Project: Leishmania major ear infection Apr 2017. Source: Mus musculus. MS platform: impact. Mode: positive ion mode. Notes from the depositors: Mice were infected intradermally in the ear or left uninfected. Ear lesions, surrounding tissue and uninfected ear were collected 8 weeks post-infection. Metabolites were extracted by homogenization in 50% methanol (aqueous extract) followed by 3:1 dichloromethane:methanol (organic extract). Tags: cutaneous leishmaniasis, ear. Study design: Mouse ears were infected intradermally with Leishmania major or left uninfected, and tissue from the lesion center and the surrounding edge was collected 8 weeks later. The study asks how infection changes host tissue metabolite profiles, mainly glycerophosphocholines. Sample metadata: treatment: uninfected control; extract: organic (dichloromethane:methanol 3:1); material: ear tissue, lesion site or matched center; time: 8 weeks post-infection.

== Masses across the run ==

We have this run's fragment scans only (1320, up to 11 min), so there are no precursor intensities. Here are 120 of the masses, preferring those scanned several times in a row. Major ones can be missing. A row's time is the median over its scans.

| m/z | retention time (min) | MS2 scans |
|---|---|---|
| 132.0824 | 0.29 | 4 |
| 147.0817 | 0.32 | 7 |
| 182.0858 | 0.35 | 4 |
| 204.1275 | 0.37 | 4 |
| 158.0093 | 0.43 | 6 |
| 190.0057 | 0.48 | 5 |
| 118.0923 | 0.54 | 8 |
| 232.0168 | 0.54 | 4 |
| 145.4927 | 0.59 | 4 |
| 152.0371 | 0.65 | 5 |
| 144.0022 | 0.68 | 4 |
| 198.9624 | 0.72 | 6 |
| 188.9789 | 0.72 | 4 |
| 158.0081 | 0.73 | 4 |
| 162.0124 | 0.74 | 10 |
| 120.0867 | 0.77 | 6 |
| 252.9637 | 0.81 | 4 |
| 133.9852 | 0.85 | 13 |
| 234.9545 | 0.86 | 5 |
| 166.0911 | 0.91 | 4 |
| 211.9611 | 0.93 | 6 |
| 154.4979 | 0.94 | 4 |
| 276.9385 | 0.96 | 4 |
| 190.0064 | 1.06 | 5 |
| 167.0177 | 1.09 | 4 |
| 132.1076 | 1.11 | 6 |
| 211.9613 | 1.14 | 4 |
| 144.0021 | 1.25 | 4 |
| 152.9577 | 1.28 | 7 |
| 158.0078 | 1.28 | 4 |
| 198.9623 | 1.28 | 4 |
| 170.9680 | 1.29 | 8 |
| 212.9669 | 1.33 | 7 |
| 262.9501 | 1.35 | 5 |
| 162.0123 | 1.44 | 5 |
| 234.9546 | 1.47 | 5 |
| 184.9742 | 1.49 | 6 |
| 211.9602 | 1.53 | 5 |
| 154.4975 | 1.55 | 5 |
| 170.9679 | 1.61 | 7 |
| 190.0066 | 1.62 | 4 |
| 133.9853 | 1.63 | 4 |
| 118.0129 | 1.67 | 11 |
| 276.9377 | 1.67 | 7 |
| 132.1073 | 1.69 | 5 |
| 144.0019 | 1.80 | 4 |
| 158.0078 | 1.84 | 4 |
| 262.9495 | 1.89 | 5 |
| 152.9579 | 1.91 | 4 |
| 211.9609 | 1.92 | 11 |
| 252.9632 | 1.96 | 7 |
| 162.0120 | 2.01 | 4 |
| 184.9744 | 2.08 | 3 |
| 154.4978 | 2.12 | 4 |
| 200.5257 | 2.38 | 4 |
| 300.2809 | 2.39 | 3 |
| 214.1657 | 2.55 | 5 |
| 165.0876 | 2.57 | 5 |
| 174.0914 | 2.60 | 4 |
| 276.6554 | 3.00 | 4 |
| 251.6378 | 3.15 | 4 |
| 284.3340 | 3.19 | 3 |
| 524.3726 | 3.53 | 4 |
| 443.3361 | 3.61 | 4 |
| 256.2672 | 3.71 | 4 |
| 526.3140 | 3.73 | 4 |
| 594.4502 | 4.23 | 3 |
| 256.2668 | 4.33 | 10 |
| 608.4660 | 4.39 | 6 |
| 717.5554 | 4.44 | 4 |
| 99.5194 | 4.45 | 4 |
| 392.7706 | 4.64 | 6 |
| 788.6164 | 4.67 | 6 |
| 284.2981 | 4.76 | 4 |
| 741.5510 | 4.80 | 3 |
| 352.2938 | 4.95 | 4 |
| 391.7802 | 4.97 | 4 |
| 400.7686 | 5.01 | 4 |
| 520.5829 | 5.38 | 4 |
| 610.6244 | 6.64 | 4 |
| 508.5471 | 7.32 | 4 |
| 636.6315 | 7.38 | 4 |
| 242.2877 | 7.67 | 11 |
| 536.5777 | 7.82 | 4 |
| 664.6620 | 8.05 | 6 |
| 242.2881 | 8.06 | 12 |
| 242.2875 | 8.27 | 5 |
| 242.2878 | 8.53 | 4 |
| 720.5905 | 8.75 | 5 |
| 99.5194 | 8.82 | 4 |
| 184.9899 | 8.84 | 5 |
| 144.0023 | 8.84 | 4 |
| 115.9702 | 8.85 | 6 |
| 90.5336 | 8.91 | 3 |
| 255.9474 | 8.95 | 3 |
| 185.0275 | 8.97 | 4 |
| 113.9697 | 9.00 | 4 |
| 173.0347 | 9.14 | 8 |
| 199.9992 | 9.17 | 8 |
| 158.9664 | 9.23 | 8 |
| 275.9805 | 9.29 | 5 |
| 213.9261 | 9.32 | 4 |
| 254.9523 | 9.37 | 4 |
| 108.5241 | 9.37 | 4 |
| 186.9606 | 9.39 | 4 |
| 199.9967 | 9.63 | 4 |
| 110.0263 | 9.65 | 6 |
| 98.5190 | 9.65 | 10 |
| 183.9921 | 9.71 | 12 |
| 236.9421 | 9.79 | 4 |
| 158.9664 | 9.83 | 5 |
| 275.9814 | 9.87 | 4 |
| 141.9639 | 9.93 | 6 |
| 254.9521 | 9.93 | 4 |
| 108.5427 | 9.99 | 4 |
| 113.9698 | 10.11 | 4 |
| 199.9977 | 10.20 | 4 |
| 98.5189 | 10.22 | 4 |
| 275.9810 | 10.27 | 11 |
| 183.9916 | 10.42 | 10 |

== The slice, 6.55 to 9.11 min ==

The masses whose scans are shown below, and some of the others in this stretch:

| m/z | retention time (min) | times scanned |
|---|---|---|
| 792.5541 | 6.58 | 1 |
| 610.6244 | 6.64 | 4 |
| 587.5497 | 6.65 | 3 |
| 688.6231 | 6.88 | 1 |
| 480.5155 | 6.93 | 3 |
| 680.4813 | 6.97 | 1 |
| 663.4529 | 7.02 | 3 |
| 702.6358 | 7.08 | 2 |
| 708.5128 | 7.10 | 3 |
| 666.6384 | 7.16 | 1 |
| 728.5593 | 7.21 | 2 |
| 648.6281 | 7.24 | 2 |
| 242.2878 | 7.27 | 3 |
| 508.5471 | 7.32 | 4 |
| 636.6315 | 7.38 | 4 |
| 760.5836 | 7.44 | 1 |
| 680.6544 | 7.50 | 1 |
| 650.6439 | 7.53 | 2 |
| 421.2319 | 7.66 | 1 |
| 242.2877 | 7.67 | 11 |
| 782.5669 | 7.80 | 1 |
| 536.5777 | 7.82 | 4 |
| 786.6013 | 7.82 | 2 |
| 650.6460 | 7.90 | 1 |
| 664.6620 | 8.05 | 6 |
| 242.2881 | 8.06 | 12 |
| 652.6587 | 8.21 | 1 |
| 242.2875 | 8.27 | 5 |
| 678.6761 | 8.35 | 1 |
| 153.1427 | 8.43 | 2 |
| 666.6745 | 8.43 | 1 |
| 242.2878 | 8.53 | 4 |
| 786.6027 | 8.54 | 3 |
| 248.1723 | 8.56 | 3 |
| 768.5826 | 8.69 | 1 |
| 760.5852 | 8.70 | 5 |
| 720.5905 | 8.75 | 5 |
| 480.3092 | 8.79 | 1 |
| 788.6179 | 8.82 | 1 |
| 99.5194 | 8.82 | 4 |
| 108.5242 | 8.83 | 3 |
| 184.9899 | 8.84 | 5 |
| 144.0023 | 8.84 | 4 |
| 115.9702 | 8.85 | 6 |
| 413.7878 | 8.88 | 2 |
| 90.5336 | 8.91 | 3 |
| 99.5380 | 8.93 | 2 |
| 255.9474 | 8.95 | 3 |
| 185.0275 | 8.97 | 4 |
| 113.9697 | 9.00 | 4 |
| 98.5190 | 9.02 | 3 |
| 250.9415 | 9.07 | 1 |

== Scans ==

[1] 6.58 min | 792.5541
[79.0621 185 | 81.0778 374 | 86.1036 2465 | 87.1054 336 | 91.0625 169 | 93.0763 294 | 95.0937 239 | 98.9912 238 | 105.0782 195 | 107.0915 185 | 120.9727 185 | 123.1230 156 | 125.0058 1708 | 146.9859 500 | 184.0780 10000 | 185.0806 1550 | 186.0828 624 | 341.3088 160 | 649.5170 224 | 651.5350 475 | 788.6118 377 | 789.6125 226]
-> Tentative composition C45H79NO8P+.
Peaks:
  184.0780 C12H10NO+
  146.9859 C4H4O4P+

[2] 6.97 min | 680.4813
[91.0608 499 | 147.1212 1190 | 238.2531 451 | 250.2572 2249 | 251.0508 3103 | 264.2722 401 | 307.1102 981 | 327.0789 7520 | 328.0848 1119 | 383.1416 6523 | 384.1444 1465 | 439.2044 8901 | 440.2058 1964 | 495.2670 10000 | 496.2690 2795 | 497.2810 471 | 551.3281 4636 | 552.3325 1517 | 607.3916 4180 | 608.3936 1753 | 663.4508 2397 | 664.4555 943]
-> [M+NH4]+ of C42H63O4P, probably Tris(2,4-di-tert-butylphenyl)phosphate, CC(C)(C)c1ccc(OP(=O)(Oc2ccc(C(C)(C)C)cc2C(C)(C)C)Oc2ccc(C(C)(C)C)cc2C(C)(C)C)c(C(C)(C)C)c1. Estimated probability 0.70. Likely class: Organic phosphoric acids and derivatives.
Peaks:
  607.3916 C38H56O4P+
  551.3281 C34H48O4P+
  497.2810 C30H42O4P+
  495.2670 C30H40O4P+
  439.2044 C26H32O4P+
  383.1416 C22H24O4P+
  327.0789 C18H16O4P+
  307.1102 C16H20O4P+
  264.2722 C18H34N+
  238.2531 C16H32N+
Structure candidates for C42H63O4P [M+NH4]+, most likely first:
  Tris(2,4-di-tert-butylphenyl)phosphate, CC(C)(C)c1ccc(OP(=O)(Oc2ccc(C(C)(C)C)cc2C(C)(C)C)Oc2ccc(C(C)(C)C)cc2C(C)(C)C)c(C(C)(C)C)c1 (70%)
  other (30%)

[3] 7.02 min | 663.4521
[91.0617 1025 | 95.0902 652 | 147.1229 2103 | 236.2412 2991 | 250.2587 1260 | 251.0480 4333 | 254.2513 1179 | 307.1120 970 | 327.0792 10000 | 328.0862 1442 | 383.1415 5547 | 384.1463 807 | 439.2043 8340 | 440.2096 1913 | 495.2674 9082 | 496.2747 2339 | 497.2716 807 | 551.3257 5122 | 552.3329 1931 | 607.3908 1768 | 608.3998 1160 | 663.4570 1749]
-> Appears at about the same time as scan 2, and the two masses fit one molecule, C42H63O4P, as [M+NH4]+ there and [M+H]+ here. Tentative: Tris(2,4-di-tert-butylphenyl)phosphate (C42H63O4P, [M+H]+), CC(C)(C)c1ccc(OP(=O)(Oc2ccc(C(C)(C)C)cc2C(C)(C)C)Oc2ccc(C(C)(C)C)cc2C(C)(C)C)c(C(C)(C)C)c1, or a close isomer. Class: Organic acids and derivatives > Organic phosphoric acids and derivatives.
Peaks:
  663.4570 C42H64O4P+ precursor
  607.3908 C38H56O4P+
  495.2674 C30H40O4P+
  439.2043 C26H32O4P+
  383.1415 C22H24O4P+

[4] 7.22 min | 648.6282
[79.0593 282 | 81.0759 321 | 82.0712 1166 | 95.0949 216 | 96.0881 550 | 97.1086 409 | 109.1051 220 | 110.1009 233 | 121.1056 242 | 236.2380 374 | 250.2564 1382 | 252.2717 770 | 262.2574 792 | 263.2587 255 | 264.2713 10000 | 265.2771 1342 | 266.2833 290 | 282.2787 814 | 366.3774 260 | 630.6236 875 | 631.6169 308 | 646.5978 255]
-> [M+H]+ of Cer 18:1;O2/24:1, C42H81NO3 (rule-based lipid annotation). Double-bond positions are not determined.
Peaks:
  630.6236 C42H80NO2+
  282.2787 C18H36NO+
  264.2713 C18H34N+
  252.2717 C17H34N+
  250.2564 C17H32N+

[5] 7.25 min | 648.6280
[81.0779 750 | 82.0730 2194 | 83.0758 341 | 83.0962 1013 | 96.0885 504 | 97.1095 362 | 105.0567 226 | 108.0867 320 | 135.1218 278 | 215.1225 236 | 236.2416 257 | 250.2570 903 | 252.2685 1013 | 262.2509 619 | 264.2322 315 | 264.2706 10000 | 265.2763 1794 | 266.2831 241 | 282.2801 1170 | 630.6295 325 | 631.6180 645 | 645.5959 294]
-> Cer 18:1;O2/24:1, C42H81NO3, [M+H]+; ceramide by its class-specific fragments.
Peaks:
  282.2801 C18H36NO+
  264.2706 C18H34N+
  252.2685 C17H34N+

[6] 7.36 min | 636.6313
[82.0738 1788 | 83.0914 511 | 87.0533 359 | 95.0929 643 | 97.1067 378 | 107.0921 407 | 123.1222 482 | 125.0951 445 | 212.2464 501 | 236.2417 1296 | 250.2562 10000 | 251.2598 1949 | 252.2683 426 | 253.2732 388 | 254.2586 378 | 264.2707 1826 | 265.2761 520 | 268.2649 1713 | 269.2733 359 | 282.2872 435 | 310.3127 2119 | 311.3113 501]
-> Likely formula C41H81NO3 ([M+H]+, ion C41H82NO3+). Estimated probability 0.92. Likely class: Sphingolipids.
Peaks:
  310.3127 C20H40NO+
  268.2649 C17H34NO+
  264.2707 C18H34N+
  252.2683 C17H34N+
  250.2562 C17H32N+

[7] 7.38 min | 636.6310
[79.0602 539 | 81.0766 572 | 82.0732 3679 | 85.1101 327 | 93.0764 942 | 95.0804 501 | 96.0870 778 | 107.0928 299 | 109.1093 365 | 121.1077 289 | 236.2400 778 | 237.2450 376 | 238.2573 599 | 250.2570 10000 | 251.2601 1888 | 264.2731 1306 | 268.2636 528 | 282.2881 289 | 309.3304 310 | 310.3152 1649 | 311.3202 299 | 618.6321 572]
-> Ion formula C41H82NO3+; adduct and structure open. This scan alone may not settle the call. Some main peaks are unassigned, so the spectrum may be mixed.

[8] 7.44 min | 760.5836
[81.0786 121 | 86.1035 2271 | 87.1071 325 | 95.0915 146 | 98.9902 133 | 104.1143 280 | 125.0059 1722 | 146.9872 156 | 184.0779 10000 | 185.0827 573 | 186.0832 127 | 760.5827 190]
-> Likely formula C42H82NO8P ([M+H]+, ion C42H83NO8P+). Estimated probability 0.85. Likely class: Glycerophospholipids. This scan alone may not settle the call.
Peaks:
  760.5827 C42H83NO8P+ precursor
  184.0779 C12H10NO+

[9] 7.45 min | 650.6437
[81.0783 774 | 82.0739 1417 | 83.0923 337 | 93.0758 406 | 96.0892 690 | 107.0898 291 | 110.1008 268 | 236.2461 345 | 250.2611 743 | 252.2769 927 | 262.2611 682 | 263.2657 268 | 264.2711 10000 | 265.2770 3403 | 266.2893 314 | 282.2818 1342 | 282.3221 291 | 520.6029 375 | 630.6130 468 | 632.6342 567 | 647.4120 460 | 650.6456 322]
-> Cer 18:1;O2/24:0, C42H83NO3, [M+H]+; ceramide by its class-specific fragments.
Peaks:
  650.6456 C42H84NO3+ precursor
  632.6342 C42H82NO2+
  282.2818 C18H36NO+
  264.2711 C18H34N+

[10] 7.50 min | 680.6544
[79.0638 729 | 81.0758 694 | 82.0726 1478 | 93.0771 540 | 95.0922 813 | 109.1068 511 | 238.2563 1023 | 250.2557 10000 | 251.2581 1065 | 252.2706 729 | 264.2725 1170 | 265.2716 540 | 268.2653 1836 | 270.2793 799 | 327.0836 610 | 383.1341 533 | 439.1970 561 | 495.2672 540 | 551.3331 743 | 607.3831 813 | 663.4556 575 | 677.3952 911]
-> Likely formula C43H85NO4 ([M+H]+, ion C43H86NO4+). Estimated probability 0.92. Likely class: Sphingolipids.
Peaks:
  270.2793 C17H36NO+
  268.2653 C17H34NO+
  252.2706 C17H34N+
  250.2557 C17H32N+

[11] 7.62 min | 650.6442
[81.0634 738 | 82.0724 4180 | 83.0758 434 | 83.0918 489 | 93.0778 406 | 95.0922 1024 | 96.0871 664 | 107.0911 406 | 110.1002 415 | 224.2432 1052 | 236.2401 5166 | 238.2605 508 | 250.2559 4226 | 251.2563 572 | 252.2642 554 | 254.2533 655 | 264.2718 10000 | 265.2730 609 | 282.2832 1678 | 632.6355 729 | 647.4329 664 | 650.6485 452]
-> Level 3: Cer 42:1;O2 | C42H83NO3 | [M+H]+. Sum composition; the individual chains are not resolved.
Peaks:
  650.6485 C42H84NO3+ precursor
  632.6355 C42H82NO2+
  264.2718 C18H34N+
  250.2559 C17H32N+
  236.2401 C16H30N+

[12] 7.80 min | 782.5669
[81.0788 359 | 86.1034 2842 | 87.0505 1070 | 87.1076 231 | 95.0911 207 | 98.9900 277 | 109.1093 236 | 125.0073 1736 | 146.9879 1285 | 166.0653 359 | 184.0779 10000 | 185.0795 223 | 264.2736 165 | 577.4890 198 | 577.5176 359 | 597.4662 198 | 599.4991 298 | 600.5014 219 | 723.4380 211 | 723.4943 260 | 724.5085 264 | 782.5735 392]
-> [M+H]+ of PC 36:4, C44H80NO8P. Estimated probability 1.00.
Peaks:
  782.5735 C44H81NO8P+ precursor
  184.0779 C12H10NO+

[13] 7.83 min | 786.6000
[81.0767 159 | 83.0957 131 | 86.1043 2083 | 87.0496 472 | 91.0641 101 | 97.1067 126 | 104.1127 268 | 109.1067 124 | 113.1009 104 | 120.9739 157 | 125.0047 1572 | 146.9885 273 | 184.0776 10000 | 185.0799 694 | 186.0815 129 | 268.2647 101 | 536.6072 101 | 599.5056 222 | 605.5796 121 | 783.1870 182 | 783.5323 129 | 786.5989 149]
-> Ion formula C44H85NO8P+; adduct and structure open. Estimated probability 0.99. Likely class: Glycerophospholipids.
Peaks:
  786.5989 C44H85NO8P+ precursor
  184.0776 C12H10NO+

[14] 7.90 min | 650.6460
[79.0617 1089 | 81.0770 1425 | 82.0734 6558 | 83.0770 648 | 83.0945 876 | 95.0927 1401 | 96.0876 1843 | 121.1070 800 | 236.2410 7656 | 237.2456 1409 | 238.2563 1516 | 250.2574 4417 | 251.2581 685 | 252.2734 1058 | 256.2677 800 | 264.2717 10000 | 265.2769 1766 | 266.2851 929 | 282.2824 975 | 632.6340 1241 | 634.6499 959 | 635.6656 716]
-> [M+H]+ of Cer 42:1;O2, C42H83NO3 (rule-based lipid annotation). Sum composition; the individual chains are not resolved.
Peaks:
  632.6340 C42H82NO2+
  282.2824 C18H36NO+
  266.2851 C18H36N+
  264.2717 C18H34N+
  238.2563 C16H32N+

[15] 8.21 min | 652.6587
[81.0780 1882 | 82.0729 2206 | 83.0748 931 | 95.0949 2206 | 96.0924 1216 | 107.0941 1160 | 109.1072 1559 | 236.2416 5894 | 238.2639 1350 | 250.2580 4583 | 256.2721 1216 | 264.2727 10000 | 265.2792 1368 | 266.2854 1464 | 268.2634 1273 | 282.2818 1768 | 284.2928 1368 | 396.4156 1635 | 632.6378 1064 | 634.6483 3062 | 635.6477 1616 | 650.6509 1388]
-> Tentative composition C42H86NO3+. Some main peaks are unassigned, so the spectrum may be mixed.

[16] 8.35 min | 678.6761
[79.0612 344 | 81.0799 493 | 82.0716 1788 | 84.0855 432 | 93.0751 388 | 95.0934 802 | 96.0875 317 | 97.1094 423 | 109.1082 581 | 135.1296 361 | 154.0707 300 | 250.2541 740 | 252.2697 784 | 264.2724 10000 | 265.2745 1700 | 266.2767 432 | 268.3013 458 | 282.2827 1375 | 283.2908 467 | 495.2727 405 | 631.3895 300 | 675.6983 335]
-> Fragments are those of a ceramide. Mass fits Cer 18:1;O2/26:0, C44H87NO3, as [M+H]+. Double-bond positions are not determined.
Peaks:
  282.2827 C18H36NO+
  268.3013 C18H38N+
  252.2697 C17H34N+
  250.2541 C17H32N+

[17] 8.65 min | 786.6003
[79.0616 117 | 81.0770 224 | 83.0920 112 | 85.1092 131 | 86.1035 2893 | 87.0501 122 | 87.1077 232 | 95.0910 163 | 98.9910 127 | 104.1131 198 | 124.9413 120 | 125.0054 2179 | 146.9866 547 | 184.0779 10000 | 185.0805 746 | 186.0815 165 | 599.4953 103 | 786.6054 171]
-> Ion formula C44H85NO8P+; adduct and structure open. Estimated probability 0.99. Likely class: Glycerophospholipids.
Peaks:
  786.6054 C44H85NO8P+ precursor
  184.0779 C12H10NO+

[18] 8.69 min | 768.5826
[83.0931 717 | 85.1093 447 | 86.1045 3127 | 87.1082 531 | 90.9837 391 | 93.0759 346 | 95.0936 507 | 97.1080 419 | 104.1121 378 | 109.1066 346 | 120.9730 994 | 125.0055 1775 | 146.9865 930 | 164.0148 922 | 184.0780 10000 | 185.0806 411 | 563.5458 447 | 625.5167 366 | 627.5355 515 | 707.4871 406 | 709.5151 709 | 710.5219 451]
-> A weak lead: PC O-36:4, C44H82NO7P, [M+H]+. This scan alone may not settle the call. Estimated probability 0.62.
Peaks:
  709.5151 C41H74O7P+
  627.5355 C41H71O4+
  184.0780 C12H10NO+

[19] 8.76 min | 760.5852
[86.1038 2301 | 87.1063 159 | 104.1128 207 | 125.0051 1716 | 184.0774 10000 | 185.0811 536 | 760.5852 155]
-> Likely formula C42H82NO8P ([M+H]+, ion C42H83NO8P+). Estimated probability 0.94. Likely class: Glycerophospholipids.
Peaks:
  760.5852 C42H83NO8P+ precursor
  184.0774 C12H10NO+

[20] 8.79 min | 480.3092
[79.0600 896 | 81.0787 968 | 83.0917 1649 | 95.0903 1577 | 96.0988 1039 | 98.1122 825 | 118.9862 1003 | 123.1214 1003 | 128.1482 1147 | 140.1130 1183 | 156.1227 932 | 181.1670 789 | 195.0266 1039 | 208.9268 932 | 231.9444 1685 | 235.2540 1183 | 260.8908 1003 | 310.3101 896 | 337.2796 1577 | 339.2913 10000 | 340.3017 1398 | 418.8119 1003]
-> [M+H]+ of LPE 18:1, C23H46NO7P (rule-based lipid annotation). Double-bond position and branching are not determined.
Peaks:
  339.2913 C21H39O3+
  310.3101 C20H40NO+

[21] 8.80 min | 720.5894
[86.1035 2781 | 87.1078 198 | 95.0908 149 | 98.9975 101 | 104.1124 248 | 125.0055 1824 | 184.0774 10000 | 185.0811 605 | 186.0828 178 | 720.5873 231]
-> Likely the lipid PC O-32:0 (C40H82NO7P, [M+H]+). This scan alone may not settle the call. Estimated probability 0.78.
Peaks:
  720.5873 C40H83NO7P+ precursor
  184.0774 C12H10NO+

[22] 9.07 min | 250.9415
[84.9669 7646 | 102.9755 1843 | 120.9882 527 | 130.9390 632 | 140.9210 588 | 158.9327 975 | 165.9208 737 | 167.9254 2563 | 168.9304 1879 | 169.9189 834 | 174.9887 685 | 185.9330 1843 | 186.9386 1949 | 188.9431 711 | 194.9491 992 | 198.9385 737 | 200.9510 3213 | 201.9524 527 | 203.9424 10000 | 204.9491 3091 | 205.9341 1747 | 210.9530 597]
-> Likely inorganic or metal-containing ion. Estimated probability 0.80.

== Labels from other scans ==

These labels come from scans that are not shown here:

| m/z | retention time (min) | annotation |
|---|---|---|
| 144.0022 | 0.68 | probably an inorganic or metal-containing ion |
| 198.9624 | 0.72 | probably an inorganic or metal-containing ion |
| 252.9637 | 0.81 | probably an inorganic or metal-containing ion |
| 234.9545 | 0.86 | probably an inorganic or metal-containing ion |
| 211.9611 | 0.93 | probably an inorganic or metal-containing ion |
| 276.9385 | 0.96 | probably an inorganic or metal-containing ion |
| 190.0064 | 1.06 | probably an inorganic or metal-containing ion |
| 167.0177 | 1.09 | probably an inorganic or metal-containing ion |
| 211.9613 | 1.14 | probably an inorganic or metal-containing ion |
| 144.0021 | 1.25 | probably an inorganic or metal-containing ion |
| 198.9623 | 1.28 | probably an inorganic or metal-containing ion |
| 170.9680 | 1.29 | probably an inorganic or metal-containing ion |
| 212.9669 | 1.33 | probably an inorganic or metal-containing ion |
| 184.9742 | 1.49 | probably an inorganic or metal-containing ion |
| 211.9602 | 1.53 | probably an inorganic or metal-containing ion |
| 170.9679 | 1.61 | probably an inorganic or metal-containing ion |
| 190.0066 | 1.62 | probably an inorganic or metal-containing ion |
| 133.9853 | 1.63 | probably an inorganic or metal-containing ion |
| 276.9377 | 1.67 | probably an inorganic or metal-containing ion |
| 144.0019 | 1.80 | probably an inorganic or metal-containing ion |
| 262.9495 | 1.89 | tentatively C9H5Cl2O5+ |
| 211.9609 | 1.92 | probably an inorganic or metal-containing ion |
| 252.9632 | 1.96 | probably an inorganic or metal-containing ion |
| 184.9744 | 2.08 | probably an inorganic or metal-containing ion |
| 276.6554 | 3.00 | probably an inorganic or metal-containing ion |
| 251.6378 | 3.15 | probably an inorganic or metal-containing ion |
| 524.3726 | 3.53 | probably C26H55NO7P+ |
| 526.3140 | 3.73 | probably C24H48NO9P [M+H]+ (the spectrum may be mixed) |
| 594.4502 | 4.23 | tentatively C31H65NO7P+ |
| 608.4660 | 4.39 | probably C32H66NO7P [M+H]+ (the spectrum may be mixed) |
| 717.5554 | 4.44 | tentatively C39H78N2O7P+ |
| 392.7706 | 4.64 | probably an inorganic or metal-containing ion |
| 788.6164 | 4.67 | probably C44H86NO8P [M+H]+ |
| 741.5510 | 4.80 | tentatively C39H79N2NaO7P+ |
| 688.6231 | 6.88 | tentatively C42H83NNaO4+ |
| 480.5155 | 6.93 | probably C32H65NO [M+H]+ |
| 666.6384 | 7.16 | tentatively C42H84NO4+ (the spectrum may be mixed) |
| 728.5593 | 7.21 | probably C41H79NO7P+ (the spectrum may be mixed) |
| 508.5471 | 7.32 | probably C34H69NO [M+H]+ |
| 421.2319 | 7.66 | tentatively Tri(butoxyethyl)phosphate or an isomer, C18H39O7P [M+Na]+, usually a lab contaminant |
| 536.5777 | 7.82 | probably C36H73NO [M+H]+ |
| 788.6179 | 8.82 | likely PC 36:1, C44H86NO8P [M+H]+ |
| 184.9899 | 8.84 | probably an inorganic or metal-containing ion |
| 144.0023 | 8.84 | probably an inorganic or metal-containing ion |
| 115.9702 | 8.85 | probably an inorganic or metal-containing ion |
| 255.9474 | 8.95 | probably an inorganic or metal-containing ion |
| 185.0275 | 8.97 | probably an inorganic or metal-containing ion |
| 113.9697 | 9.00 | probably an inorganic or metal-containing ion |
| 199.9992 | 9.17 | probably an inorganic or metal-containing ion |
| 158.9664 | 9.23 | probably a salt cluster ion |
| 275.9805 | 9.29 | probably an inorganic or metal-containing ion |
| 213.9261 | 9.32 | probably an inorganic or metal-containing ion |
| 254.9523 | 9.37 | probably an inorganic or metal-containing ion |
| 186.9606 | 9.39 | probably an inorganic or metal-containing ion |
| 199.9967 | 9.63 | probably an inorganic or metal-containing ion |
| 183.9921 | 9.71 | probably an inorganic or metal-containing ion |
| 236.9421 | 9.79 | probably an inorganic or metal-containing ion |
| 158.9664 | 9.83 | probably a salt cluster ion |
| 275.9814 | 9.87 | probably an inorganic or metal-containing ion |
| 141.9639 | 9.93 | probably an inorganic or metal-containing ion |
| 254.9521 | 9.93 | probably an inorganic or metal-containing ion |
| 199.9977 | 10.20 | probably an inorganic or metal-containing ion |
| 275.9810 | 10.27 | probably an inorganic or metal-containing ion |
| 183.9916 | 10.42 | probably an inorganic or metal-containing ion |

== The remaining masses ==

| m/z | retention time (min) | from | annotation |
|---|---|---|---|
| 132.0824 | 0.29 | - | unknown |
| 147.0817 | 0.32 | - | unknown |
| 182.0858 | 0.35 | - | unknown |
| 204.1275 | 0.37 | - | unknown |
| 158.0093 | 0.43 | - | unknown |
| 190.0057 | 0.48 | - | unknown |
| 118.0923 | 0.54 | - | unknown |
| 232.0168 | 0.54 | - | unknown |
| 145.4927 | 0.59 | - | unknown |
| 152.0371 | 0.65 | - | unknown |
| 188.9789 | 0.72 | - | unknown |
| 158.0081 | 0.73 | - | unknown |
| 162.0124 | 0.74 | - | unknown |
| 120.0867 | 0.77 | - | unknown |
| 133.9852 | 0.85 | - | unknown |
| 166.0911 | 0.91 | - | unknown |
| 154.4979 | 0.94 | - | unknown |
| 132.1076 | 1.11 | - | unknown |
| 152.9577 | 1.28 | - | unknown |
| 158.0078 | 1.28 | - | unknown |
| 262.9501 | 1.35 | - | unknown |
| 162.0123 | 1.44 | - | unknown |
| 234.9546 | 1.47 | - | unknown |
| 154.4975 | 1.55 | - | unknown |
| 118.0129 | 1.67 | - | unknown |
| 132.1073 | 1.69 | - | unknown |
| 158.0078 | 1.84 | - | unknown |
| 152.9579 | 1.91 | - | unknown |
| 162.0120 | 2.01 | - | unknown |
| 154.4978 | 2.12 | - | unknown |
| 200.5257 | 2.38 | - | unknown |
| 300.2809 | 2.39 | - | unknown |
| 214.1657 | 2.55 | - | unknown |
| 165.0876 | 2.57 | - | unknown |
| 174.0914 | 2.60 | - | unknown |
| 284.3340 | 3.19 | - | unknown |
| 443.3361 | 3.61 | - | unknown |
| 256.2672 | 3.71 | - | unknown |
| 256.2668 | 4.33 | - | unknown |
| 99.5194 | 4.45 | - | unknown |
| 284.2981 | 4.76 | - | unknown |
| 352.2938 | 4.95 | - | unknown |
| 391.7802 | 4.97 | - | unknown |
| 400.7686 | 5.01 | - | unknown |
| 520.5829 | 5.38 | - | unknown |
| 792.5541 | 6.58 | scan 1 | tentatively C45H79NO8P+ |
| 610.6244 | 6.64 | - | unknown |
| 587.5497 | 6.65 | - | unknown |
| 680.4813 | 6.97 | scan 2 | likely Tris(2,4-di-tert-butylphenyl)phosphate, C42H63O4P [M+NH4]+, usually a lab contaminant |
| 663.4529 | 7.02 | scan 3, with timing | probably [M+H]+ of the molecule that gives 680.4813 (likely Tris(2,4-di-tert-butylphenyl)phosphate), usually a lab contaminant |
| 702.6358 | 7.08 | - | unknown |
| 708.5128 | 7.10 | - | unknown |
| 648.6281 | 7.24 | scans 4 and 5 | Cer 18:1;O2/24:1, C42H81NO3 [M+H]+ |
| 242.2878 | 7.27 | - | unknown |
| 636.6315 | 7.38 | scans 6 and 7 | probably C41H81NO3 [M+H]+ |
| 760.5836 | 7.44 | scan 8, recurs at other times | probably C42H82NO8P [M+H]+ (perhaps background, or a peak's tail) |
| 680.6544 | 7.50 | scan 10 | probably C43H85NO4 [M+H]+ |
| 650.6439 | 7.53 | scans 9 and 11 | Cer 18:1;O2/24:0, C42H83NO3 [M+H]+ |
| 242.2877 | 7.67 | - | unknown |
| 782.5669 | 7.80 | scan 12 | PC 36:4, C44H80NO8P [M+H]+ |
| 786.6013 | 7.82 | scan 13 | C44H85NO8P+ |
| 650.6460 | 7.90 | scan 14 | Cer 42:1;O2, C42H83NO3 [M+H]+ |
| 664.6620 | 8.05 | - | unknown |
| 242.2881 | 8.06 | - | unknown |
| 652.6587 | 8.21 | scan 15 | tentatively C42H86NO3+ (the spectrum may be mixed) |
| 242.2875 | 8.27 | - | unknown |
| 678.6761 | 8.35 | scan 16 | Cer 18:1;O2/26:0, C44H87NO3 [M+H]+ |
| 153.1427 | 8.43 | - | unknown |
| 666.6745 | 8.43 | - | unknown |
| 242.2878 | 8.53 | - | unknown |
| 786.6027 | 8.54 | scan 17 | C44H85NO8P+ |
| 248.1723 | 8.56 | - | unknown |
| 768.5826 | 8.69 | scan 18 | tentatively PC O-36:4, C44H82NO7P [M+H]+ |
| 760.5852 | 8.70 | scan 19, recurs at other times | probably C42H82NO8P [M+H]+ (perhaps background, or a peak's tail) |
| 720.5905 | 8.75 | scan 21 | likely PC O-32:0, C40H82NO7P [M+H]+ |
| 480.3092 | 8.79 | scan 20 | LPE 18:1, C23H46NO7P [M+H]+ |
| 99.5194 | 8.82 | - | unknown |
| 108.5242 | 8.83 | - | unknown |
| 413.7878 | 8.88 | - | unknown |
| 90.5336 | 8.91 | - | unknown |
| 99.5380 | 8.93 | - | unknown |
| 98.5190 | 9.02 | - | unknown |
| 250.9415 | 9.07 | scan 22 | probably an inorganic or metal-containing ion |
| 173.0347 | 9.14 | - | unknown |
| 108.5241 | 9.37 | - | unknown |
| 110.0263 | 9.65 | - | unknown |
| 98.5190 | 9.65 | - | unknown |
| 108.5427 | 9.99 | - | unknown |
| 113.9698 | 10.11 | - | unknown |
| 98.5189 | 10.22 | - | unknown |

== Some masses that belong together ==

- At 6.97 min, 2 masses probably come from one molecule, likely Tris(2,4-di-tert-butylphenyl)phosphate (C42H63O4P), usually a lab contaminant: 680.4813 [M+NH4]+ and 663.4529 [M+H]+.